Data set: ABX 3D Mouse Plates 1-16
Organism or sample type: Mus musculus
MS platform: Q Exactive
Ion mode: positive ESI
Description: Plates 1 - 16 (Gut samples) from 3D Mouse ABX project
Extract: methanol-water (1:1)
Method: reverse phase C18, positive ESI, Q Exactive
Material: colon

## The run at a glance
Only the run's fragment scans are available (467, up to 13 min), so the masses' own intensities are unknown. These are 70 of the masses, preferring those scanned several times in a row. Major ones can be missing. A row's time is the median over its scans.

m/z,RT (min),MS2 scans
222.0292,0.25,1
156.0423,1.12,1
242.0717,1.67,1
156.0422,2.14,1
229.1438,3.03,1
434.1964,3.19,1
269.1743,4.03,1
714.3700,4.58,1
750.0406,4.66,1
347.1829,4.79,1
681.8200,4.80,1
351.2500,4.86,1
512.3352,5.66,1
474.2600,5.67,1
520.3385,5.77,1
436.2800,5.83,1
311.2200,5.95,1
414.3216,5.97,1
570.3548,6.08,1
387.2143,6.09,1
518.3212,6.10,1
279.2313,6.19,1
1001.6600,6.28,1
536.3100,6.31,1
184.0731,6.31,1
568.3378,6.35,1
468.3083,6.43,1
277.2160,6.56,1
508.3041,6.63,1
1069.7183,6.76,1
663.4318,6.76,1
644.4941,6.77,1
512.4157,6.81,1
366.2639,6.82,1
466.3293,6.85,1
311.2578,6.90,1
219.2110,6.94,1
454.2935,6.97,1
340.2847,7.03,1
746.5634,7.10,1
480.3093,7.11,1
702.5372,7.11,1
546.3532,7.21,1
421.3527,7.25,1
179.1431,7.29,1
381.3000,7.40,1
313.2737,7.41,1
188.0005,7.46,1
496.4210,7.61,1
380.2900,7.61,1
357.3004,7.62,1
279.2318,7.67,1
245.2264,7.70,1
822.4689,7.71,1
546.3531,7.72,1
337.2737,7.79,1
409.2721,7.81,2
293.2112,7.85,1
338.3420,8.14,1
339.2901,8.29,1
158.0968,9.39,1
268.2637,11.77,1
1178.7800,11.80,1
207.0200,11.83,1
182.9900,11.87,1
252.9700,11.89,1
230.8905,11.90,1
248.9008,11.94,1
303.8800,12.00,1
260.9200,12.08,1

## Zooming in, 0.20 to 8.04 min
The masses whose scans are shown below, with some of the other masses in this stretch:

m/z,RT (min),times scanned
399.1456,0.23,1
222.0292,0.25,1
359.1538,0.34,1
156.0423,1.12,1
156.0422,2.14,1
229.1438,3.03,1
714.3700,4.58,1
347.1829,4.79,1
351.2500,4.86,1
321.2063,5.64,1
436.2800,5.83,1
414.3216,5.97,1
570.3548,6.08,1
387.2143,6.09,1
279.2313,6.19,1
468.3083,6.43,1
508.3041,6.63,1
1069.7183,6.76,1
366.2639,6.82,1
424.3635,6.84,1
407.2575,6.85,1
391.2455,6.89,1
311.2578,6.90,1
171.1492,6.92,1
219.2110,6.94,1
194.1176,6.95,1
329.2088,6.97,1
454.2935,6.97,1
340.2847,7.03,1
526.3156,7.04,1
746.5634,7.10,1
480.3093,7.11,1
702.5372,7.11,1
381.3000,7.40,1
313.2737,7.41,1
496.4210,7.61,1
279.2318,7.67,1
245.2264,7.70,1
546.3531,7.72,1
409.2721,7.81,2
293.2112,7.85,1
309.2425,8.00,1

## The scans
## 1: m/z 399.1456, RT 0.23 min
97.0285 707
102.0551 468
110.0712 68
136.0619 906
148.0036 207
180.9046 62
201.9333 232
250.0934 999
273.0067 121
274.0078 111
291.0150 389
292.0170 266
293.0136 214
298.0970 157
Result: Peaks explained: 250.0934 C10H12N5O3+, 136.0619 C5H6N5+. The ion is C15H23N6O5S+. (p = 1.00) Class: 5'-deoxyribonucleosides.

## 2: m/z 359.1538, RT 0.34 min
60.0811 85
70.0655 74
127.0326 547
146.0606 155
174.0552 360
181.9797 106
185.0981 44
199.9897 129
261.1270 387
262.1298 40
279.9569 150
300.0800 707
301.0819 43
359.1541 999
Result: Ion C12H24N4NaO7+, likely [M+Na]+ of C12H24N4O7; structure open. Another ion of the same compound would help confirm this. (p = 0.93)

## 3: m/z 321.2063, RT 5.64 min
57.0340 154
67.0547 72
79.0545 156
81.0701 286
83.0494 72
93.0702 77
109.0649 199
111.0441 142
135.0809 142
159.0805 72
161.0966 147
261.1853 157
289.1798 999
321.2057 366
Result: Assigned ions: 289.1798 C18H25O3+, 261.1853 C17H25O2+, 109.0649 C7H9O+, 81.0701 C6H9+. The ion is C19H29O4+. (p = 1.00).
Chance of each structure for C19H28O4 [M+H]+:
  CCC(=O)C=CC1=C(CCCCCCCC(=O)OC)C(=O)CC1 (11%)
  CCC1=C(C=CC(=O)CCCCCCCC(=O)OC)CCC1=O (8%)
  other (81%)

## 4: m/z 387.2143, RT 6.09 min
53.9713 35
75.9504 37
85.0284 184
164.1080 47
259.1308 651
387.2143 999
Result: Peaks explained: 259.1308 C14H20NaO3+, 85.0284 C4H5O2+. The ion is C21H32NaO5+. (p = 0.90)

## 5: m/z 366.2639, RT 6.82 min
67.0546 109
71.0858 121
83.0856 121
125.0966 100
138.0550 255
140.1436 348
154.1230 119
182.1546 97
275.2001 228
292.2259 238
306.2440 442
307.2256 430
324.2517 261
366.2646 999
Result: Assigned product ions: 306.2440 C19H32NO2+, 275.2001 C18H27O2+, 140.1436 C9H18N+, 138.0550 C7H8NO2+. The ion is C21H36NO4+. (p = 0.99)

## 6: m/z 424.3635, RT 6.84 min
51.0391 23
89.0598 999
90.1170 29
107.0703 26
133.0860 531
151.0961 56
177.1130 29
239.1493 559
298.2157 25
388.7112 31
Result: Peaks explained: 239.1493 C10H23O6+, 151.0961 C6H15O4+. [M+NH4]+ of C22H46O6; probably Laureth-5, CCCCCCCCCCCCOCCOCCOCCOCCOCCO or a near isomer. (p = 0.77). Class: Organooxygen compounds.
Chance of each structure for C22H46O6 [M+NH4]+:
  Laureth-5, CCCCCCCCCCCCOCCOCCOCCOCCOCCO (48%)
  CCCCCCCCCCC(C)OCCOCCOCCOCCOCCO (17%)
  CCCCCCCCCC(CC)OCCOCCOCCOCCOCCO (9%)
  CCCCCCCC(CCCC)OCCOCCOCCOCCOCCO (4%)
  other (22%)

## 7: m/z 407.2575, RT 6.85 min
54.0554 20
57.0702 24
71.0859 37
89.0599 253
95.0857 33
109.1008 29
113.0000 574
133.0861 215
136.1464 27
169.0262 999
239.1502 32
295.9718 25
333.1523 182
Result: Tentative composition C20H40O6P+. A better scan would help confirm this. (p = 0.57).
Chance of each structure:
  CCCCCCCCCCCCCCCC(=O)OCC1COP(=O)(OC)O1 as [M+H]+ (in silico) (9%)
  CCCCCCCCCCCCCCCC(=O)OCC(O)COP(=O)(O)OC as [M+H-H2O]+ (5%)
  other (86%)

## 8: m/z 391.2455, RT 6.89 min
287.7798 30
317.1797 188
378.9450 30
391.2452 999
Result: Tentative composition C21H36NaO5+.

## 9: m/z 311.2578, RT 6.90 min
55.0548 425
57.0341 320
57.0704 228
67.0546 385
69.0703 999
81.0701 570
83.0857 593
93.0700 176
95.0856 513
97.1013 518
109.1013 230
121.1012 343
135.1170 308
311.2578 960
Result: Fragment formulas: 97.1013 C7H13+, 83.0857 C6H11+, 81.0701 C6H9+, 69.0703 C5H9+. Ion C19H35O3+, likely [M+H-H2O]+ of C19H36O4; structure open. (p = 0.89) Class: Glycerolipids.

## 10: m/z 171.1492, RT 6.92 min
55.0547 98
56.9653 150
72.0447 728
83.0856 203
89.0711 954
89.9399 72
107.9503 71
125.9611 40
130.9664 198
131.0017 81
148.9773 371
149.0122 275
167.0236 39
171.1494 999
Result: Fragment formulas: 89.0711 C3H9N2O+, 83.0856 C6H11+, 72.0447 C3H6NO+. Tentatively 3-Cyclohexyl-1,1-dimethylurea, CN(C)C(=O)NC1CCCCC1 or a related isomer (C9H18N2O, [M+H]+). (p = 0.62).
Chance of each structure for C9H18N2O [M+H]+:
  3-Cyclohexyl-1,1-dimethylurea, CN(C)C(=O)NC1CCCCC1 (34%)
  other (66%)

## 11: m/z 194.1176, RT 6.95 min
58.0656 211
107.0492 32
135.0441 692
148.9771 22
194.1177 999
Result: Precursor loses C3H9N to 135.0441. Assigned ions: 135.0441 C8H7O2+, 107.0492 C7H7O+, 58.0656 C3H8N+. Tentatively (4-carboxyphenyl)methyl-trimethylazanium, C[N+](C)(C)Cc1ccc(C(=O)O)cc1 (C11H16NO2, [M]+). (p = 0.58).
Chance of each structure for C11H16NO2 [M]+:
  (4-carboxyphenyl)methyl-trimethylazanium, C[N+](C)(C)Cc1ccc(C(=O)O)cc1 (58%)
  (3-carboxyphenyl)methyl-trimethylazanium, C[N+](C)(C)Cc1cccc(C(=O)O)c1 (6%)
  other (36%)

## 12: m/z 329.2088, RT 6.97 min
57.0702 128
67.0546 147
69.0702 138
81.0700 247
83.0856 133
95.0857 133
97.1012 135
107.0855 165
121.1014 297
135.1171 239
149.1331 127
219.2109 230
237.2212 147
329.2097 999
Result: Tentative composition C19H30NaO3+. A better scan would help confirm this. (p = 0.70)

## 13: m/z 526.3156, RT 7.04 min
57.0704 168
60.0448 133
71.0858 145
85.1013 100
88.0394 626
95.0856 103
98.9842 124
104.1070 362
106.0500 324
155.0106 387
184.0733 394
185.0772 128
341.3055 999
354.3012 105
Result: Assigned ions: 341.3055 C21H41O3+, 88.0394 C3H6NO2+. Tentatively the lipid LPS 18:0 (C24H48NO9P, [M+H]+). (p = 0.92)

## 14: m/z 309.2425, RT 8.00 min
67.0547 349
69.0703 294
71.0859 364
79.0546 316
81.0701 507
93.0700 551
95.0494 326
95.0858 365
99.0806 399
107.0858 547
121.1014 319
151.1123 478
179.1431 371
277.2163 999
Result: Fragment formulas: 277.2163 C18H29O2+, 151.1123 C10H15O+, 107.0858 C8H11+, 99.0806 C6H11O+, 93.0700 C7H9+, 81.0701 C6H9+. Level 3: related to FA 18:3;O, with +CH2 (+14.0157 Da). That gives C19H32O3 ([M+H]+). Most simply one more CH2 (methylated form or homolog), position undetermined. Treat the relationship as a lead only.

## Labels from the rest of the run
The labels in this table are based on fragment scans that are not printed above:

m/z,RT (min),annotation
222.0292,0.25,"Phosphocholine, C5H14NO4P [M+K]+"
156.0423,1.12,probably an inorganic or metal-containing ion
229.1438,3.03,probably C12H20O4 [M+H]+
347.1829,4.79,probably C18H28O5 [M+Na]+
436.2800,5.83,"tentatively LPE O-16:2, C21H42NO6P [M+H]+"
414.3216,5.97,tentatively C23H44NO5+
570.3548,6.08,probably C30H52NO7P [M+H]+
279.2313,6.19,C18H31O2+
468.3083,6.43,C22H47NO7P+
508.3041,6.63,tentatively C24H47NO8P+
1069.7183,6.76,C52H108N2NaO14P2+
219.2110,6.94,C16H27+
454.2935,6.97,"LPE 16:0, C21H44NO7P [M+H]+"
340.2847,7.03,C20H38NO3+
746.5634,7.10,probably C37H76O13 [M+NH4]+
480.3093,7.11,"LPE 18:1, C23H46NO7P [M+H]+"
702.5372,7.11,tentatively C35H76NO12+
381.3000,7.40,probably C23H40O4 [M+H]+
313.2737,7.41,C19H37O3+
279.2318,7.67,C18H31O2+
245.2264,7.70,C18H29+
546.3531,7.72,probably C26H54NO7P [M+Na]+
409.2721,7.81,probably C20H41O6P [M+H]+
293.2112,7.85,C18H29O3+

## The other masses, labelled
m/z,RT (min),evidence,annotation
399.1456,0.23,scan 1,C15H23N6O5S+
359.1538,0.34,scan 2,probably C12H24N4O7 [M+Na]+
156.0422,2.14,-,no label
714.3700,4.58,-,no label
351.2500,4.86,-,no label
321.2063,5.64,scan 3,C19H29O4+
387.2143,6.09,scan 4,C21H32NaO5+
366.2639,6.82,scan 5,C21H36NO4+
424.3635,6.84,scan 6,"likely Laureth-5 or an isomer, C22H46O6 [M+NH4]+, usually a lab contaminant"
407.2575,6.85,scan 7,tentatively C20H40O6P+
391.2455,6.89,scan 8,tentatively C21H36NaO5+
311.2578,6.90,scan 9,probably C19H36O4 [M+H-H2O]+
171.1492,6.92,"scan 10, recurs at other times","tentatively 3-Cyclohexyl-1,1-dimethylurea or an isomer, C9H18N2O [M+H]+ (perhaps background, or a peak's tail)"
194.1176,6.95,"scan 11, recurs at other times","tentatively (4-carboxyphenyl)methyl-trimethylazanium, C11H16NO2 [M]+, usually a lab contaminant (perhaps background, or a peak's tail)"
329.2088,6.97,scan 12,tentatively C19H30NaO3+
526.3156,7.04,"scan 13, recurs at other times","tentatively LPS 18:0, C24H48NO9P [M+H]+ (perhaps background, or a peak's tail)"
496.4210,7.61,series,"probably a PEG-type polymer or detergent, in a series 44.026 Da apart in neutral mass"
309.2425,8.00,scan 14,probably C19H32O3 [M+H]+